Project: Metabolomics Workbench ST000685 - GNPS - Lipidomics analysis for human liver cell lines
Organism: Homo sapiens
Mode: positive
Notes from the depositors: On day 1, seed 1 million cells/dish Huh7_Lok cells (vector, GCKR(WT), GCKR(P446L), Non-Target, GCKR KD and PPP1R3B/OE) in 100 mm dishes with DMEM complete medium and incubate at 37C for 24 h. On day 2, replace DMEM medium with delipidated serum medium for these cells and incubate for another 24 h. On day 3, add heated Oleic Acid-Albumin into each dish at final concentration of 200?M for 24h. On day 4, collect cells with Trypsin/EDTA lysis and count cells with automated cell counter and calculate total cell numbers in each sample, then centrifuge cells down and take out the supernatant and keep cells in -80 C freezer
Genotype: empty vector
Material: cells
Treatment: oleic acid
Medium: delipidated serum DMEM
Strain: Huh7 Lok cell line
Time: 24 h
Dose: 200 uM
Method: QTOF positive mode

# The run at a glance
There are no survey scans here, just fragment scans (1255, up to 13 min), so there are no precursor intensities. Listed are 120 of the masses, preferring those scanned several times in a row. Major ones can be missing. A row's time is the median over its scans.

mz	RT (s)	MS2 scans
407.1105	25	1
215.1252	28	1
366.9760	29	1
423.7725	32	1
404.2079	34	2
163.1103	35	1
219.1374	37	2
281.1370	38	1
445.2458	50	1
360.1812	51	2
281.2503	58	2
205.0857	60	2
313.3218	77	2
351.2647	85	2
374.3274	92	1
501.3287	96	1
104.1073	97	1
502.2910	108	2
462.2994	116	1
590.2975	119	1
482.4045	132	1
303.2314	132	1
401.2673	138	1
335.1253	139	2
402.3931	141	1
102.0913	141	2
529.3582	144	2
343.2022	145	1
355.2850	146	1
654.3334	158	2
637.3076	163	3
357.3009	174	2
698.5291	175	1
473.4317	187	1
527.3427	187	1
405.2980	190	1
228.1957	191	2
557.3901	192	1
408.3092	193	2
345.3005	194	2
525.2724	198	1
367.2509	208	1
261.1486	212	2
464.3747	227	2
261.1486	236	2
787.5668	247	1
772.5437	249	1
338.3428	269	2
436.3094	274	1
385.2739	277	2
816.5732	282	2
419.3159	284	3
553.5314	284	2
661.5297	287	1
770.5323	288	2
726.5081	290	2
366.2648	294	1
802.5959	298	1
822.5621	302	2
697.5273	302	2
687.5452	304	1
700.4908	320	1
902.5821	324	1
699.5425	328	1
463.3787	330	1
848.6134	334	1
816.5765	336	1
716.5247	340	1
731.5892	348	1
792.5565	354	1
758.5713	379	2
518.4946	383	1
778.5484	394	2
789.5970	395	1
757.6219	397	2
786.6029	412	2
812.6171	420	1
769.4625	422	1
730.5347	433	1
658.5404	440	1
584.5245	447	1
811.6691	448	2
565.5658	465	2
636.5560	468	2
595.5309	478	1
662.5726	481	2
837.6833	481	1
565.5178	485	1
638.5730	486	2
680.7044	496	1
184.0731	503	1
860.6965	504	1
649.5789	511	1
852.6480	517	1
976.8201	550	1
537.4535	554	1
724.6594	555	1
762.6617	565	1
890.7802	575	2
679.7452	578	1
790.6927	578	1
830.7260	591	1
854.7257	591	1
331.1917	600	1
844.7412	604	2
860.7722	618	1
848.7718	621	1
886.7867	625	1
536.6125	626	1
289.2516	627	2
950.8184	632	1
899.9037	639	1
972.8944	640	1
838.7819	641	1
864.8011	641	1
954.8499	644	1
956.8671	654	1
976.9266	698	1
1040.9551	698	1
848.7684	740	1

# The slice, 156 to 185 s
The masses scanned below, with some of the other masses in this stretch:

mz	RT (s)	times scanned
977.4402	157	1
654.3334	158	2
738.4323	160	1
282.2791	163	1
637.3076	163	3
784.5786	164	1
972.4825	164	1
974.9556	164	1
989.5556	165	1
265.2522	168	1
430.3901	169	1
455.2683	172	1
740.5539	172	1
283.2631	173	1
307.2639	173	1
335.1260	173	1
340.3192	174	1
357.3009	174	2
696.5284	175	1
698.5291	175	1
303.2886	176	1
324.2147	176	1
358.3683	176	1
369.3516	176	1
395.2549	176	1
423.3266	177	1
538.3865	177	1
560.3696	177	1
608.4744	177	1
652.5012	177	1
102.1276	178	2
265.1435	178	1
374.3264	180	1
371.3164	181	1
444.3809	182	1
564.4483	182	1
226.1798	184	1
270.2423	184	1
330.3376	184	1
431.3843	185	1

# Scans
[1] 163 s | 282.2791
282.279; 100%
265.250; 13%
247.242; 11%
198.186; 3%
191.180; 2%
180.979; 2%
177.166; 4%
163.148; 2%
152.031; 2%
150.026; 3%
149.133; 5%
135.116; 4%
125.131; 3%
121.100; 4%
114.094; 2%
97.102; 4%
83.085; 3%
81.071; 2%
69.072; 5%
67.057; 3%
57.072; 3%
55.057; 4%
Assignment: The ion is C18H36NO+.

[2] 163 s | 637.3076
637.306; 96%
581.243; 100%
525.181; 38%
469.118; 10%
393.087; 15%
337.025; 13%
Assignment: Ion formula probably C33H51O8P2+. Another ion of the same compound would help confirm this. (p = 0.76).
Peaks: 393.087 C15H23O8P2+ | 469.118 C21H27O8P2+ | 525.181 C25H35O8P2+ | 581.243 C29H43O8P2+ (C4H8 lost) | 637.306 precursor

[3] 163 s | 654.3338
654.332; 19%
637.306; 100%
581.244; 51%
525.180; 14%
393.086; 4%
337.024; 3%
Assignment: Tentatively CC(C)(C)c1ccc(OP2(=O)OCC3(CO2)COP(=O)(Oc2ccc(C(C)(C)C)cc2C(C)(C)C)OC3)c(C(C)(C)C)c1 (C33H50O8P2, [M+NH4]+). (p = 0.63).
Chance of each structure for C33H50O8P2 [M+NH4]+: CC(C)(C)c1ccc(OP2(=O)OCC3(CO2)COP(=O)(Oc2ccc(C(C)(C)C)cc2C(C)(C)C)OC3)c(C(C)(C)C)c1 63% | something else 37%
Peaks: 393.086 C15H23O8P2+ | 525.180 C25H35O8P2+ | 581.244 C29H43O8P2+ (C4H11N lost) | 637.306 C33H51O8P2+ (NH3 lost) | 654.332 precursor

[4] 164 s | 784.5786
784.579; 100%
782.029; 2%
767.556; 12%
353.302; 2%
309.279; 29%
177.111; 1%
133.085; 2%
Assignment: Ion C40H82NO13+, likely [M+NH4]+ of C40H78O13; structure open. (p = 0.91).
Chance of each structure for C40H78O13 [M+NH4]+: CCCCCCCCC=CCCCCCCCC(=O)OCCOCCOCCOCCOCCOCCOCCOCCOCCOCCOCCO (in silico) 18% | something else 82%
Peaks: 133.085 C6H13O3+ | 309.279 C20H37O2+ | 353.302 C22H41O3+ | 767.556 C40H79O13+ (NH3 lost) | 784.579 precursor

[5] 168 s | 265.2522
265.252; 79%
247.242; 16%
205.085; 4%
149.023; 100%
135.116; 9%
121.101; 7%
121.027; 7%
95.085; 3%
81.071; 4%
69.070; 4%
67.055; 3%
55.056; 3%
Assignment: The ion is C18H33O+. Much of the strong signal is not assigned to this ion.

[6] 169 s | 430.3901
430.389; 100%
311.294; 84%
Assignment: The ion is C25H52NO4+. (p = 0.97).
Peaks: 311.294 C20H39O2+ | 430.389 precursor

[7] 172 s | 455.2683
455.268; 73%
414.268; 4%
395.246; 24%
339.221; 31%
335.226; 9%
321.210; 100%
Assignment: Mass differences fit C2H4O2 to 395.246. Formula candidates: C21H45O6P2+ 0.18.

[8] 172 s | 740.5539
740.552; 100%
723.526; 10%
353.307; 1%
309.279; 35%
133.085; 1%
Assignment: Ion C38H78NO12+, likely [M+NH4]+ of C38H74O12; structure open. (p = 0.97).
Chance of each structure for C38H74O12 [M+NH4]+: CCCCCCCCC=CCCCCCCCC(=O)OCCOCCOCCOCCOCCOCCOCCOCCOCCOCCO (in silico) 19% | something else 81%
Peaks: 309.279 C20H37O2+ | 723.526 C38H75O12+ (NH3 lost) | 740.552 precursor

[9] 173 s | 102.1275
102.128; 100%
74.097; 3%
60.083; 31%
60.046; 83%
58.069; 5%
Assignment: Ion formula probably C6H16N+.

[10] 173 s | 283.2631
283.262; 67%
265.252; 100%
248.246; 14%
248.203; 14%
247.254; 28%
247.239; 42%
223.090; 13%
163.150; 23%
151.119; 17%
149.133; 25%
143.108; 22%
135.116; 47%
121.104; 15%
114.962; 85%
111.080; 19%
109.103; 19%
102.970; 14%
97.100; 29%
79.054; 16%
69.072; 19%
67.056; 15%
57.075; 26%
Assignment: Ion formula probably C18H35O2+. This scan alone may not settle the call.

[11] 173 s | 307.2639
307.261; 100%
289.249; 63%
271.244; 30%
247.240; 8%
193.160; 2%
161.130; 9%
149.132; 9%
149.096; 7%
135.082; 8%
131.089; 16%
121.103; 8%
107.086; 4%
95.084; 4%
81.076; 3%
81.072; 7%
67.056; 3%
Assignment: The ion is C20H35O2+. This scan alone may not settle the call.

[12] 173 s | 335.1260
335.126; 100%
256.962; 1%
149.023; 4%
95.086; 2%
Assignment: Likely Benzyl butyl phthalate, CCCCOC(=O)c1ccccc1C(=O)OCc1ccccc1 or a close isomer (C19H20O4, [M+Na]+). (p = 0.73). Class: Benzene and substituted derivatives. Another ion of the same compound would help confirm this.
Peaks: 95.086 C7H11+ | 149.023 C8H5O3+ | 335.126 precursor

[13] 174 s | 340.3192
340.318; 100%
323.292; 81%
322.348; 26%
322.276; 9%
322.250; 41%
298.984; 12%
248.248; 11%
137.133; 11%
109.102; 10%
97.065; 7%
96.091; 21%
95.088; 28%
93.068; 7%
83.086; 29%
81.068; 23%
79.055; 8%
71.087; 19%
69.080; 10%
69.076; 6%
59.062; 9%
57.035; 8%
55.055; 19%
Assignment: Mass differences fit NH3 to 323.292. By mass alone: 137.133 C10H17+, 109.102 C8H13+, 83.086 C6H11+, 79.055 C6H7+.

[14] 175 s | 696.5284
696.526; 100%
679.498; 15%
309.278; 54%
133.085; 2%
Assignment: [M+NH4]+ of C36H70O11; a weak lead is CCCCCCCCC=CCCCCCCCC(=O)OCCOCCOCCOCCOCCOCCOCCOCCOCCO or something close to it. (p = 0.59).
Peaks: 309.278 C20H37O2+ | 679.498 C36H71O11+ (NH3 lost) | 696.526 precursor

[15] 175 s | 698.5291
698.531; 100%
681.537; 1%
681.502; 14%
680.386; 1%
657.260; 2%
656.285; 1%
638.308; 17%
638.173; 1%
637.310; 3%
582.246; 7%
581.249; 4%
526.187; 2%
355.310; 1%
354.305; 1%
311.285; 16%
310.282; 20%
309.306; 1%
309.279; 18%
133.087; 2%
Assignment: Ion formula probably C36H74NO11+. What was isolated is the M+2 isotope of that ion.

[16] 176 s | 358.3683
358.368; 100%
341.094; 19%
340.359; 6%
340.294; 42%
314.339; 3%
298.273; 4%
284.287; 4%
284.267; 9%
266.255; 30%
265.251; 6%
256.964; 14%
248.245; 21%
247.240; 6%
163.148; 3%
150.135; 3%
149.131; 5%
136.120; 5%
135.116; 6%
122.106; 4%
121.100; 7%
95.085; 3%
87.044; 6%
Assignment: Ion formula probably C22H48NO2+.

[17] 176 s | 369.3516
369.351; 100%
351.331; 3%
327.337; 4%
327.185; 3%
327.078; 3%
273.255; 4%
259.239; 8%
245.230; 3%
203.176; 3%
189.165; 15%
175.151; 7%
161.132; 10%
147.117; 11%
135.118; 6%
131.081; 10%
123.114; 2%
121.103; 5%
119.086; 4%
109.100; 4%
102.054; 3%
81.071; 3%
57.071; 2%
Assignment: The ion is C27H45+.

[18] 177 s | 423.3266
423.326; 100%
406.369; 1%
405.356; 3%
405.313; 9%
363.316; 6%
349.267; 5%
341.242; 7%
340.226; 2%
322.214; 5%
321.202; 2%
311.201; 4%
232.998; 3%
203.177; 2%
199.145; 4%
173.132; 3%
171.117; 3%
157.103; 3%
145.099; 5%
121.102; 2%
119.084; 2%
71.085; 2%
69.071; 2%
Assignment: Ion formula probably C29H43O2+.

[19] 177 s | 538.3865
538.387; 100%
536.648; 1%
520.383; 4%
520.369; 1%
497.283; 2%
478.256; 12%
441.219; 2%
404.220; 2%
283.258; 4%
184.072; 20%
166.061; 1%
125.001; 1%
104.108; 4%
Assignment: LPC 19:0, C27H56NO7P, [M+H]+; lysophosphatidylcholine by its class-specific fragments.
Peaks: 104.108 C5H14NO+ | 538.387 precursor

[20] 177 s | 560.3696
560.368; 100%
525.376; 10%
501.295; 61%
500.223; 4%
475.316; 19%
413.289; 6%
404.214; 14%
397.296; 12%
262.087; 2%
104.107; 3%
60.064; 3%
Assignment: Elutes with scan 19, and together they fit one molecule, C27H56NO7P, as [M+H]+ there and [M+Na]+ here. That would make the ion C27H56NNaO7P+.
Peaks: 104.107 C5H14NO+ | 404.214 C17H36NNaO6P+ | 501.295 C24H47NaO7P+ (C3H9N lost) | 560.368 precursor

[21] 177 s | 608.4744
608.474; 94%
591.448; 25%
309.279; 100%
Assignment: Ion C32H66NO9+, likely [M+NH4]+ of C32H62O9; structure open. (p = 1.00). Class: Fatty Acyls.
Chance of each structure for C32H62O9 [M+NH4]+: CCCCCCCCC=CCCCCCCCC(=O)OCCOCCOCCOCCOCCOCCOCCO (in silico) 16% | something else 84%
Peaks: 309.279 C20H37O2+ | 591.448 C32H63O9+ (NH3 lost) | 608.474 precursor

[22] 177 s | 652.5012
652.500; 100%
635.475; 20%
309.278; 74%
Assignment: Ion C34H70NO10+, likely [M+NH4]+ of C34H66O10; structure open. (p = 0.99).
Chance of each structure for C34H66O10 [M+NH4]+: CCCCCCCCC=CCCCCCCCC(=O)OCCOCCOCCOCCOCCOCCOCCOCCO 46% | something else 54%
Peaks: 309.278 C20H37O2+ | 635.475 C34H67O10+ (NH3 lost) | 652.500 precursor

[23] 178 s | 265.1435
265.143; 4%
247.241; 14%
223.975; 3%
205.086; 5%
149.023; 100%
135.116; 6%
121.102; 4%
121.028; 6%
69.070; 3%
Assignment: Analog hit: Dibutyl phthalate | CCCCOC(=O)c1ccccc1C(=O)OCCCC | [M+H]+ | delta -14.0157 | -CH2. Likely C15H20O4, observed as [M+H]+. Treat the relationship as a lead only.
Peaks: 69.070 C5H9+ | 121.028 C7H5O2+ | 121.102 C9H13+ | 135.116 C10H15+ | 149.023 C8H5O3+ | 265.143 precursor

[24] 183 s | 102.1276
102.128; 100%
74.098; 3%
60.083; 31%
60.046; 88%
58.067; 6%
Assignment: Ion formula probably C6H16N+.

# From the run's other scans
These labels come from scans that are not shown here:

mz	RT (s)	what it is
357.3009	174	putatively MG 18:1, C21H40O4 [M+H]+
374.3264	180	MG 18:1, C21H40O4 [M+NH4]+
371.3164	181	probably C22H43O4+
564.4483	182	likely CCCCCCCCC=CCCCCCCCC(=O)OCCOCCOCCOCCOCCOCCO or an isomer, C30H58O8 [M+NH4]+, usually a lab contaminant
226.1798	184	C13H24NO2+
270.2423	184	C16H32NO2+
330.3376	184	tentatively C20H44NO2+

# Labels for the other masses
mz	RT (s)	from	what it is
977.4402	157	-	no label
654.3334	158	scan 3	tentatively CC(C)(C)c1ccc(OP2(=O)OCC3(CO2)COP(=O)(Oc2ccc(C(C)(C)C)cc2C(C)(C)C)OC3)c(C(C)(C)C)c1, C33H50O8P2 [M+NH4]+, usually a lab contaminant
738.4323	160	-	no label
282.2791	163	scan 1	probably C18H36NO+
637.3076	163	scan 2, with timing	probably [M+H]+ of the molecule that gives 654.3334 (C33H50O8P2), usually a lab contaminant
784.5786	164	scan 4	probably C40H78O13 [M+NH4]+, in a PEG-type series, so probably a contaminant
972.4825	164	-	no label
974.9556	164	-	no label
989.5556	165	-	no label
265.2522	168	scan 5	probably C18H33O+ (the spectrum may be mixed)
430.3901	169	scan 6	C25H52NO4+
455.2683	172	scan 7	no label
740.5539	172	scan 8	probably C38H74O12 [M+NH4]+, in a PEG-type series, so probably a contaminant
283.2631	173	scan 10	tentatively C18H35O2+
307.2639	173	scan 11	probably C20H35O2+
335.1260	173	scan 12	likely Benzyl butyl phthalate or an isomer, C19H20O4 [M+Na]+, usually a lab contaminant
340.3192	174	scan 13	no label
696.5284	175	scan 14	tentatively CCCCCCCCC=CCCCCCCCC(=O)OCCOCCOCCOCCOCCOCCOCCOCCOCCO or an isomer, C36H70O11 [M+NH4]+, usually a lab contaminant
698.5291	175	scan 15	perhaps an isotope peak of C36H74NO11+
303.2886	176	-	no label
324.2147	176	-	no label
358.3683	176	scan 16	tentatively C22H48NO2+
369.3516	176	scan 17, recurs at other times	probably C27H45+ (perhaps background, or a peak's tail)
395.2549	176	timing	probably [M+K]+ of the molecule that gives 357.3009 (putatively MG 18:1)
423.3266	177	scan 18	tentatively C29H43O2+
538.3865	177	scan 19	LPC 19:0, C27H56NO7P [M+H]+
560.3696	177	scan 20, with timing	probably [M+Na]+ of the molecule that gives 538.3865 (LPC 19:0)
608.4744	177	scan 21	probably C32H62O9 [M+NH4]+, in a PEG-type series, so probably a contaminant
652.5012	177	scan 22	probably C34H66O10 [M+NH4]+, in a PEG-type series, so probably a contaminant
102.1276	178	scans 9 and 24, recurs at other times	tentatively C6H16N+ (perhaps background, or a peak's tail)
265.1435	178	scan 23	probably C15H20O4 [M+H]+
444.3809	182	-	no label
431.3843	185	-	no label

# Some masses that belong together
- At 158 s, 2 masses probably come from one molecule, tentatively CC(C)(C)c1ccc(OP2(=O)OCC3(CO2)COP(=O)(Oc2ccc(C(C)(C)C)cc2C(C)(C)C)OC3)c(C(C)(C)C)c1 (C33H50O8P2), usually a lab contaminant: 654.3334 [M+NH4]+ and 637.3076 [M+H]+.
- At 174 s, 2 masses probably come from one molecule, putatively MG 18:1 (C21H40O4): 357.3009 [M+H]+ and 395.2549 [M+K]+.
- At 177 s, 2 masses probably come from one molecule, LPC 19:0 (C27H56NO7P): 538.3865 [M+H]+ and 560.3696 [M+Na]+.